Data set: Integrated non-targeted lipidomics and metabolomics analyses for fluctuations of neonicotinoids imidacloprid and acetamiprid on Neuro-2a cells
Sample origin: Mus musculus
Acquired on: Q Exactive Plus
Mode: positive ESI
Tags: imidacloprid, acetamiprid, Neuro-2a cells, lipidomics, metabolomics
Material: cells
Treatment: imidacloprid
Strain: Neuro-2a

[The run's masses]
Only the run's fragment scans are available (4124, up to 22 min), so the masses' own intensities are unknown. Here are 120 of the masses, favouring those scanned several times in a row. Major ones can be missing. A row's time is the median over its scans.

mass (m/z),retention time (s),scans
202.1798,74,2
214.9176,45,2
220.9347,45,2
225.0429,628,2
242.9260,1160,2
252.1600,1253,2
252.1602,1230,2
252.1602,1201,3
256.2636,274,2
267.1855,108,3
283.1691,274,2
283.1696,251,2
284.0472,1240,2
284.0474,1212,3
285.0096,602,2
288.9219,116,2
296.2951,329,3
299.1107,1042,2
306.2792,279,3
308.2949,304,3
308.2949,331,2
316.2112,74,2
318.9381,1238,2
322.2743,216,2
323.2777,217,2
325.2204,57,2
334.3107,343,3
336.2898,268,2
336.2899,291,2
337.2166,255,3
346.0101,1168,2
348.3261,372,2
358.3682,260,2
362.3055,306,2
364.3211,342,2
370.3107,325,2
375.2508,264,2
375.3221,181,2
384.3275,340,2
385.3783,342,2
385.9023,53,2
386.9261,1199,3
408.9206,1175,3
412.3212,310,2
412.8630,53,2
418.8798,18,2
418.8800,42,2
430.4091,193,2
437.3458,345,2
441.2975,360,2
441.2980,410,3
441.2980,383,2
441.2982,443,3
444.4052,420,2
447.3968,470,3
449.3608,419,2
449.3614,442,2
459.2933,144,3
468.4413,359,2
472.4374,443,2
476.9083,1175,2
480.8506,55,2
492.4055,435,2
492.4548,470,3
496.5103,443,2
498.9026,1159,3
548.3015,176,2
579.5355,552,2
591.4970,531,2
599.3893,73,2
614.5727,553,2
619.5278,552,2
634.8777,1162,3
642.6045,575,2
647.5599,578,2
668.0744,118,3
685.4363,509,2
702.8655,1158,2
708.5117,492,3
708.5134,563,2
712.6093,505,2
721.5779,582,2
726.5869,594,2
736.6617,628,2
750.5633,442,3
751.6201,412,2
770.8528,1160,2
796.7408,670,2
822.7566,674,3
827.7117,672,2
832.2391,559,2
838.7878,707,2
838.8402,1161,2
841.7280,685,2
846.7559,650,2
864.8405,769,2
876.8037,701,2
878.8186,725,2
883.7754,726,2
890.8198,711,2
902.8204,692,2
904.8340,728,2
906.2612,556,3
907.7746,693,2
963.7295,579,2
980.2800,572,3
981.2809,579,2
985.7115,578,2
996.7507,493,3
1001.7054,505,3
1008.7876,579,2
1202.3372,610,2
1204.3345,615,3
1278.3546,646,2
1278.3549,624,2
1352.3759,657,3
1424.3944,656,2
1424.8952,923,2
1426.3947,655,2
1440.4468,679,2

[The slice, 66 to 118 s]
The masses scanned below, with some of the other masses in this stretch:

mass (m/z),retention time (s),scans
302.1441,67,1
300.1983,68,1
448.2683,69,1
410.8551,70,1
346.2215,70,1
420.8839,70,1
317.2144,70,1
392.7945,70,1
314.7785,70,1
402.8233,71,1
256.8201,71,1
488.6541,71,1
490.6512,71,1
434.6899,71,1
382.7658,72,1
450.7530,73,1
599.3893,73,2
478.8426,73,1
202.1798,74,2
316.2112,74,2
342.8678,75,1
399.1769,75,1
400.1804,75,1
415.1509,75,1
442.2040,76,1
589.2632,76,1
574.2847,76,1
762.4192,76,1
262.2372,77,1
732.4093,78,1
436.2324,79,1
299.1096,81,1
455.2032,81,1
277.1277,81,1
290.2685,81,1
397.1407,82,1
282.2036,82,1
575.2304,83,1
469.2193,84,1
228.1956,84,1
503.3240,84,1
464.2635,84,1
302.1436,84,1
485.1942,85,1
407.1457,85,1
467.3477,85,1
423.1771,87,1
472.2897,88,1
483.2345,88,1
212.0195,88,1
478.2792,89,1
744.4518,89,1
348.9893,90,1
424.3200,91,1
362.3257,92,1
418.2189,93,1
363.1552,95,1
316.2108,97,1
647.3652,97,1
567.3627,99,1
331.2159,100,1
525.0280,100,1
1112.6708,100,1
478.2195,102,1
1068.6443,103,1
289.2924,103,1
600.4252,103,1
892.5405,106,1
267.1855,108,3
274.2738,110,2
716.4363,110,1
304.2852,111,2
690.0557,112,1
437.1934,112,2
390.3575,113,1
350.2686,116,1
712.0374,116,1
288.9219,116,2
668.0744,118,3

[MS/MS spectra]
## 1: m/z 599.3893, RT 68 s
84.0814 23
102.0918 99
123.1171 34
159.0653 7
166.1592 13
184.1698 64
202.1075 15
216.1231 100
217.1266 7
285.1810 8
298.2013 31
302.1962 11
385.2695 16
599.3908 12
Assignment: By mass alone: 166.1592 C11H20N+, 102.0918 C5H12NO+, 84.0814 C5H10N+. No confident formula. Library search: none.

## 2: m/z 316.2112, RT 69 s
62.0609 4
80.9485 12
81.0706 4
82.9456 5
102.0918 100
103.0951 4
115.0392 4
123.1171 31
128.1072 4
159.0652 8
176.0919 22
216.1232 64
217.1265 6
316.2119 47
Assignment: [M+H]+ of C16H29NO5; best candidate, uncertain: COC(=O)CCC(=O)OCCN1C(C)(C)CC(O)CC1(C)C. Class: Fatty Acyls.
Assigned peaks:
m/z 62.0609 C2H8NO+
m/z 102.0918 C5H12NO+
m/z 128.1072 C7H14NO+
m/z 159.0652 C7H11O4+
m/z 176.0919 C7H14NO4+
m/z 216.1232 C10H18NO4+
m/z 316.2119 C16H30NO5+ precursor
Chance of each structure for C16H29NO5 [M+H]+:
COC(=O)CCC(=O)OCCN1C(C)(C)CC(O)CC1(C)C (61%)
C=C(CC(=O)OC)OOCCN1C(C)(C)CC(O)CC1(C)C (7%)
COC(=O)CCC(=O)OCCN1C(C)(C)CCC(O)C1(C)C (5%)
something else (27%)

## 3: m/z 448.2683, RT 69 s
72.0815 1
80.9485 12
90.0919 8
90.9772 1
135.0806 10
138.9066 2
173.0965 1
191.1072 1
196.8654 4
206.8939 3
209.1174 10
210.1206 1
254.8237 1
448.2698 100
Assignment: By mass alone: 90.0919 C4H12NO+, 72.0815 C4H10N+. No confident formula. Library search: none.

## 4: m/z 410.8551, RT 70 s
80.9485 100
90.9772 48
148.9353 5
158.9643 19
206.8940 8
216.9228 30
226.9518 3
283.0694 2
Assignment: Reads as inorganic or metal-containing ion.

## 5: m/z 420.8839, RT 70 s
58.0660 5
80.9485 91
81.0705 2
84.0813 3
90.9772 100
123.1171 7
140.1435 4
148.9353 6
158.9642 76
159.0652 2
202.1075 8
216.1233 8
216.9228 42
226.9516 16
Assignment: Reads as inorganic or metal-containing ion.

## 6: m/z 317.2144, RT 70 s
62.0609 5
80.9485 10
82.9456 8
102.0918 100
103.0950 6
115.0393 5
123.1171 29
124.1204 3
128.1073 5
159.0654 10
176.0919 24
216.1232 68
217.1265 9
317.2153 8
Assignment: Best ion formula, uncertain: C16H30NO5+. The selected precursor is its M+1 isotope peak.

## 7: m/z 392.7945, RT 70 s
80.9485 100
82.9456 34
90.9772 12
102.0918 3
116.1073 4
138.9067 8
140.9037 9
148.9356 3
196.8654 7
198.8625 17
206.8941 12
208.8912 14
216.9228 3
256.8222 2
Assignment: Reads as inorganic or metal-containing ion.

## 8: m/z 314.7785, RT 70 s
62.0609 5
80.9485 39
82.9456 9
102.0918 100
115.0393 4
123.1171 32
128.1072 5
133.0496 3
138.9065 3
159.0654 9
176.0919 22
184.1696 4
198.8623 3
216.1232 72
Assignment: By mass alone: 102.0918 C5H12NO+, 62.0609 C2H8NO+. No confident formula. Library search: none.

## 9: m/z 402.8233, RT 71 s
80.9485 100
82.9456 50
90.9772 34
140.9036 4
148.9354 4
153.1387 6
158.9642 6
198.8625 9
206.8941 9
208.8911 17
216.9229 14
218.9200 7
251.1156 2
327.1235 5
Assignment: Reads as inorganic or metal-containing ion.

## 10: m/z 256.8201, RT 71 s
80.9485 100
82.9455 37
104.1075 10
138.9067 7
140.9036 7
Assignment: Reads as inorganic or metal-containing ion.

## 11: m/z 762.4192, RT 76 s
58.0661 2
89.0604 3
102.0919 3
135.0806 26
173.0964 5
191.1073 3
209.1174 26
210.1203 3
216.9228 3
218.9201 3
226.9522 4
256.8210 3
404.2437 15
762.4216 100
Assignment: By mass alone: 102.0919 C5H12NO+, 89.0604 C4H9O2+, 58.0661 C3H8N+. No confident formula. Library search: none.

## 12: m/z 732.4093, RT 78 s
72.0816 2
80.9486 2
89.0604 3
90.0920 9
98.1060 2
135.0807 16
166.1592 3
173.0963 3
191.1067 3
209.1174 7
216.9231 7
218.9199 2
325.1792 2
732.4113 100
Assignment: By mass alone: 166.1592 C11H20N+, 90.0920 C4H12NO+, 89.0604 C4H9O2+, 72.0816 C4H10N+. No confident formula. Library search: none.

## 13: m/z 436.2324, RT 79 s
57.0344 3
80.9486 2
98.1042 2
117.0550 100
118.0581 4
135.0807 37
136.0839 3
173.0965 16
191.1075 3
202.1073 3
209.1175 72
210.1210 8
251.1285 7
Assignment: C23H34NO7+; most likely C23H30O7 as [M+NH4]+. No structure assigned. Class: Benzene and substituted derivatives.
Assigned peaks:
m/z 117.0550 C5H9O3+
m/z 135.0807 C9H11O+
m/z 173.0965 C12H13O+
m/z 209.1175 C12H17O3+
m/z 251.1285 C14H19O4+
Chance of each structure for C23H30O7 [M+NH4]+:
CC(=O)OCC(O)COc1ccc(C(C)(C)c2ccc(OCC(O)CO)cc2)cc1 (in silico) (20%)
CC(=O)OC(CO)COc1ccc(C(C)(C)c2ccc(OCC(O)CO)cc2)cc1 (in silico) (4%)
something else (76%)

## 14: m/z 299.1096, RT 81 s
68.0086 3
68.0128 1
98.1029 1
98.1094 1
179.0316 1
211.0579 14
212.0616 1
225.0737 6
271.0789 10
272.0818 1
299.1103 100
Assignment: Triethyl citrate, CCOC(=O)CC(O)(CC(=O)OCC)C(=O)OCC; C12H20O7, [M+Na]+. No standard was run. Class: Carboxylic acids and derivatives.
Assigned peaks:
m/z 179.0316 C7H8NaO4+
m/z 211.0579 C8H12NaO5+
m/z 225.0737 C9H14NaO5+
m/z 271.0789 C10H16NaO7+
m/z 299.1103 C12H20NaO7+ precursor
Chance of each structure for C12H20O7 [M+Na]+:
Triethyl citrate, CCOC(=O)CC(O)(CC(=O)OCC)C(=O)OCC (91%)
something else (9%)

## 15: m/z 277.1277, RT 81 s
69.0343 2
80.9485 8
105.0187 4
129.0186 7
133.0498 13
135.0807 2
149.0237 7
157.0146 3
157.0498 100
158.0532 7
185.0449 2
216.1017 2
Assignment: Comes out with scan 14, and together they fit one molecule, C12H20O7, as [M+Na]+ there and [M+H]+ here. [M+H]+, C12H20O7, CCOC(=O)CC(O)(CC(=O)OCC)C(=O)OCC, Triethyl citrate [level 2]. Compound class: Organic acids and derivatives > Carboxylic acids and derivatives.
Assigned peaks:
m/z 105.0187 C3H5O4+
m/z 129.0186 C5H5O4+
m/z 133.0498 C5H9O4+
m/z 157.0498 C7H9O4+

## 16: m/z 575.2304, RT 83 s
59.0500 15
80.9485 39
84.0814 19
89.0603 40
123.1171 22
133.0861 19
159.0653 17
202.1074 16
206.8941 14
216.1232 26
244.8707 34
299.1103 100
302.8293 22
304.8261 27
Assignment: Comes out with scan 14, and the two masses fit one molecule, C12H20O7, as [M+Na]+ there and [2M+Na]+ here. From this scan alone: By mass alone: 89.0603 C4H9O2+, 84.0814 C5H10N+, 59.0500 C3H7O+. No confident formula. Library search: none.

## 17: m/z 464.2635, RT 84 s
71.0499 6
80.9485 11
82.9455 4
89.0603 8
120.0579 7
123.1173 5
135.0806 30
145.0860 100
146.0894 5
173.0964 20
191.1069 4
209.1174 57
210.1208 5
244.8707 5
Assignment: By mass alone: 89.0603 C4H9O2+, 71.0499 C4H7O+. No confident formula. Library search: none.

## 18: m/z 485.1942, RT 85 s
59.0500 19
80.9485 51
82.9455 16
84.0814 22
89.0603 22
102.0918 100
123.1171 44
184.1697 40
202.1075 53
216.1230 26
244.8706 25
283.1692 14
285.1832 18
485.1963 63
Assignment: By mass alone: 102.0918 C5H12NO+, 89.0603 C4H9O2+, 84.0814 C5H10N+, 59.0500 C3H7O+. No confident formula. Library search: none.

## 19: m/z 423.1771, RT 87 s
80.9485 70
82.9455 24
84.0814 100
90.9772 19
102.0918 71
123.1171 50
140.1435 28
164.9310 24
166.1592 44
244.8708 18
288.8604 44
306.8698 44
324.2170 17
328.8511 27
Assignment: By mass alone: 166.1592 C11H20N+, 140.1435 C9H18N+, 102.0918 C5H12NO+, 84.0814 C5H10N+. No confident formula. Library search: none.

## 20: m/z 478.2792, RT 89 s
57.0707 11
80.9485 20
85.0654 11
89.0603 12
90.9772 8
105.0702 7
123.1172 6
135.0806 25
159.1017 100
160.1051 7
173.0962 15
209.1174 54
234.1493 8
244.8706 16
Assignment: Best ion formula, uncertain: C26H40NO7+. This spectrum alone may not be enough to confirm it.
Assigned peaks:
m/z 57.0707 C4H9+
m/z 85.0654 C5H9O+
m/z 105.0702 C8H9+
m/z 135.0806 C9H11O+
m/z 159.1017 C8H15O3+
m/z 173.0962 C12H13O+
m/z 209.1174 C12H17O3+
m/z 234.1493 C14H20NO2+

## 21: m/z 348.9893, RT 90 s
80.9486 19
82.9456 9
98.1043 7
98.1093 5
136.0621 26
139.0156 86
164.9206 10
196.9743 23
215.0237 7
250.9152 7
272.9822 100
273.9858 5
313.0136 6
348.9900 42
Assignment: [M+Na]+ of C9H18Cl3O4P; best candidate, uncertain: Tris(1-chloro-2-propyl)phosphate, CC(CCl)OP(=O)(OC(C)CCl)OC(C)CCl.

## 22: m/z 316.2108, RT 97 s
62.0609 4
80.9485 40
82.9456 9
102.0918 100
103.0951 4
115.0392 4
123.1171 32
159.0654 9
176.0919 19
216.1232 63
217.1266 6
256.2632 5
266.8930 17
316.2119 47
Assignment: Best ion formula, uncertain: C16H30NO5+.
Assigned peaks:
m/z 62.0609 C2H8NO+
m/z 102.0918 C5H12NO+
m/z 159.0654 C7H11O4+
m/z 176.0919 C7H14NO4+
m/z 216.1232 C10H18NO4+
m/z 316.2119 C16H30NO5+ precursor
Chance of each structure for C16H29NO5 [M+H]+:
COC(=O)CCC(=O)OCCN1C(C)(C)CC(O)CC1(C)C (14%)
C=C(CC(=O)OC)OOCCN1C(C)(C)CC(O)CC1(C)C (10%)
CC1(C)CC(O)CC(C)(C)N1CCOC(=O)CCCC(=O)O (in silico) (5%)
something else (71%)

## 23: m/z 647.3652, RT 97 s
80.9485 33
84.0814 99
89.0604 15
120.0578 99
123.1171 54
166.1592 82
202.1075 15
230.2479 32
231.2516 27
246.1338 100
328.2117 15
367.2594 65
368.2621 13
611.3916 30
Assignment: Precursor loses HCl to 611.3916. By mass alone: 166.1592 C11H20N+, 89.0604 C4H9O2+, 84.0814 C5H10N+. No confident formula. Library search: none.

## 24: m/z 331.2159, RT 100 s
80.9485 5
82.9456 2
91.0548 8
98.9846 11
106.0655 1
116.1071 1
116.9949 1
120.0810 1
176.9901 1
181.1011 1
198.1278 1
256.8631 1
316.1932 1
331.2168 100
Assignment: By mass alone: 120.0810 C8H10N+, 106.0655 C7H8N+, 91.0548 C7H7+. No confident formula. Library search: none.

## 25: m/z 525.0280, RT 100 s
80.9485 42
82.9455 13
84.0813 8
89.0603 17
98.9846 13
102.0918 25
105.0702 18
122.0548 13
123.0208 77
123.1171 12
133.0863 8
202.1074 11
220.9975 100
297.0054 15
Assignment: By mass alone: 105.0702 C8H9+, 102.0918 C5H12NO+, 89.0603 C4H9O2+, 84.0813 C5H10N+. No confident formula. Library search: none.

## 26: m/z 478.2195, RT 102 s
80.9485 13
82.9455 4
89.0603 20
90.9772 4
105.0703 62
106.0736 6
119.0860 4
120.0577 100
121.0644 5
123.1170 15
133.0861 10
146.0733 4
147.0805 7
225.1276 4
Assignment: Best ion formula, uncertain: C26H33NNaO6+. Another ion of the same compound would help confirm this.
Assigned peaks:
m/z 105.0703 C8H9+
m/z 120.0577 C8H8O+•
m/z 121.0644 C8H9O+
m/z 147.0805 C10H11O+

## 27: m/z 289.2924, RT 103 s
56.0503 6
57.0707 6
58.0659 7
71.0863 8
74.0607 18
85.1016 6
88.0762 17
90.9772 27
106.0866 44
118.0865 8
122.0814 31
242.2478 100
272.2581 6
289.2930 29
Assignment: By mass alone: 88.0762 C4H10NO+, 85.1016 C6H13+, 74.0607 C3H8NO+, 71.0863 C5H11+, 58.0659 C3H8N+, 57.0707 C4H9+, 56.0503 C3H6N+. No confident formula. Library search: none.

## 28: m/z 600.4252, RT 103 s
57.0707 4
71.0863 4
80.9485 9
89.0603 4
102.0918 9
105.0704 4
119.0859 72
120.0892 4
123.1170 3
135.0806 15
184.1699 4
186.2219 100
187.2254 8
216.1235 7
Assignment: Ranked ion formulas (unconfirmed): C36H58NO6+, score 0.59. Assuming C36H58NO6+: peaks explained: 216.1235 C10H18NO4+, 186.2219 C12H28N+, 184.1699 C11H22NO+, 135.0806 C9H11O+, 119.0859 C9H11+. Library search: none.

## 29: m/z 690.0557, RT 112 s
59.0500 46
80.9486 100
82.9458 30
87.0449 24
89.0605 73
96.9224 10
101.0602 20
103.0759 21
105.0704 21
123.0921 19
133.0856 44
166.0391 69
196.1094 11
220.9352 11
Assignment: By mass alone: 123.0921 C7H11N2+, 105.0704 C8H9+, 103.0759 C5H11O2+, 101.0602 C5H9O2+, 89.0605 C4H9O2+, 87.0449 C4H7O2+, 59.0500 C3H7O+. No confident formula. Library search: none.

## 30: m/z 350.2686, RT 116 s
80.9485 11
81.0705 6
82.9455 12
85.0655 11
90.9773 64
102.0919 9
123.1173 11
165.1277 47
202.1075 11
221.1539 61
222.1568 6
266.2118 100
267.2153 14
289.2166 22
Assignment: The ion is C21H36NO3+.
Assigned peaks:
m/z 81.0705 C6H9+
m/z 85.0655 C5H9O+
m/z 102.0919 C5H12NO+
m/z 165.1277 C11H17O+
m/z 221.1539 C14H21O2+
m/z 266.2118 C16H28NO2+
m/z 289.2166 C19H29O2+

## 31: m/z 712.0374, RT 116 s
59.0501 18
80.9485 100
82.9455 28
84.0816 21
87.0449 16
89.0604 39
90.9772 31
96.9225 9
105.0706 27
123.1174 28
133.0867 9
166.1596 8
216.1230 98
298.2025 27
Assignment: By mass alone: 166.1596 C11H20N+, 133.0867 C6H13O3+, 105.0706 C8H9+, 89.0604 C4H9O2+, 87.0449 C4H7O2+, 84.0816 C5H10N+, 59.0501 C3H7O+. No confident formula. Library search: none.

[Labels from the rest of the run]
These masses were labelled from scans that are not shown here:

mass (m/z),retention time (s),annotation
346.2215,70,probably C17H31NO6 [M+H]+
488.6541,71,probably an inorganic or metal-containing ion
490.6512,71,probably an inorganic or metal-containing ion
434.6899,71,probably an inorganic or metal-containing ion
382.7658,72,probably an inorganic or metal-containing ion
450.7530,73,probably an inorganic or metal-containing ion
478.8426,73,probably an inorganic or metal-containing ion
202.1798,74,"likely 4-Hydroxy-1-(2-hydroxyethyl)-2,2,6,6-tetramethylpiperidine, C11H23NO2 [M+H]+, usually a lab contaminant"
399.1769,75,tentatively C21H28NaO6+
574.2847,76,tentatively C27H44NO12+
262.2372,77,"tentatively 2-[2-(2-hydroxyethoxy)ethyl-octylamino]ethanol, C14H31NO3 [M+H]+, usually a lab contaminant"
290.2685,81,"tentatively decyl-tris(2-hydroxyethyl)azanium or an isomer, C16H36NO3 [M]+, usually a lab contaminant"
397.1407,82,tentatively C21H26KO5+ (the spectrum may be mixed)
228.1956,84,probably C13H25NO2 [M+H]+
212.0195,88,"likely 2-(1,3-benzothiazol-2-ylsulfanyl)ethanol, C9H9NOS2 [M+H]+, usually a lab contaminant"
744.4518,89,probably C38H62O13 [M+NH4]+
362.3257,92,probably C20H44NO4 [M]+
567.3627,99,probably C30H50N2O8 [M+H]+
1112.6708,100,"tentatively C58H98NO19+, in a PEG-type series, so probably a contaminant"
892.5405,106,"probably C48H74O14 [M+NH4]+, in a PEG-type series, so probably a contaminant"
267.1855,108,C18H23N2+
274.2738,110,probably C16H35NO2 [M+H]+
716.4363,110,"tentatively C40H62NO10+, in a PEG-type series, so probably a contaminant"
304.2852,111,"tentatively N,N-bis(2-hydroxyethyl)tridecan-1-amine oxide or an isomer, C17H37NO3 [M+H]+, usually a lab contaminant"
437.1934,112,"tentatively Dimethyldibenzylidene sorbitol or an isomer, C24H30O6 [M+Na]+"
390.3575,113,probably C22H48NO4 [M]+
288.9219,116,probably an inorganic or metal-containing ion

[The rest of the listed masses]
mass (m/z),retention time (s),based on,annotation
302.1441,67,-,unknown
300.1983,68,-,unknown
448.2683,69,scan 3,unknown
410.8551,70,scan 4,probably an inorganic or metal-containing ion
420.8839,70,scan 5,probably an inorganic or metal-containing ion
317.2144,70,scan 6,perhaps an isotope peak of C16H30NO5+
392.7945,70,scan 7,probably an inorganic or metal-containing ion
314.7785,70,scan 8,unknown
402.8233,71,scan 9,probably an inorganic or metal-containing ion
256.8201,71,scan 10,probably an inorganic or metal-containing ion
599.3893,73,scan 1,unknown
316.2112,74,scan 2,"tentatively COC(=O)CCC(=O)OCCN1C(C)(C)CC(O)CC1(C)C, C16H29NO5 [M+H]+, usually a lab contaminant"
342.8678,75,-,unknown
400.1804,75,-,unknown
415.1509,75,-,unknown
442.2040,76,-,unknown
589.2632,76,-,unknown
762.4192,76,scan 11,unknown
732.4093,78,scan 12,unknown
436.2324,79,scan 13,probably C23H30O7 [M+NH4]+
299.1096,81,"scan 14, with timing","probably [M+Na]+ of the molecule that gives 277.1277 (putatively Triethyl citrate), usually a lab contaminant"
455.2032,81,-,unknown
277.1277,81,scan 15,"putatively Triethyl citrate, C12H20O7 [M+H]+, usually a lab contaminant"
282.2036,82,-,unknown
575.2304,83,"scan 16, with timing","probably [2M+Na]+ of the molecule that gives 277.1277 (putatively Triethyl citrate), usually a lab contaminant"
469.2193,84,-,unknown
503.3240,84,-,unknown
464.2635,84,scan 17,unknown
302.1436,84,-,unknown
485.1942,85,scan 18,unknown
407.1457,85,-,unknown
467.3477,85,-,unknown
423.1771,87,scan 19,unknown
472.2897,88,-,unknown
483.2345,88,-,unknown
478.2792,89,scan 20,tentatively C26H40NO7+
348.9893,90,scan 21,"tentatively Tris(1-chloro-2-propyl)phosphate, C9H18Cl3O4P [M+Na]+, usually a lab contaminant"
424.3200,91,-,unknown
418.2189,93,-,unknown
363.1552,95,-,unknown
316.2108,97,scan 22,tentatively C16H30NO5+
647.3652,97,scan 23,unknown
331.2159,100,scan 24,unknown
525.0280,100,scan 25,unknown
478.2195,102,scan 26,tentatively C26H33NNaO6+
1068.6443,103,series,"likely an ethoxylated polymer, one of a series with steps of C2H4O"
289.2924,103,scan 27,unknown
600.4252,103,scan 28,unknown
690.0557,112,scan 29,unknown
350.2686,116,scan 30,C21H36NO3+
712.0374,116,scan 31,unknown
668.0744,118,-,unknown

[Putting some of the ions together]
- At 81 s, 3 masses probably come from one molecule, putatively Triethyl citrate (C12H20O7), usually a lab contaminant: 277.1277 [M+H]+, 299.1096 [M+Na]+ and 575.2304 [2M+Na]+.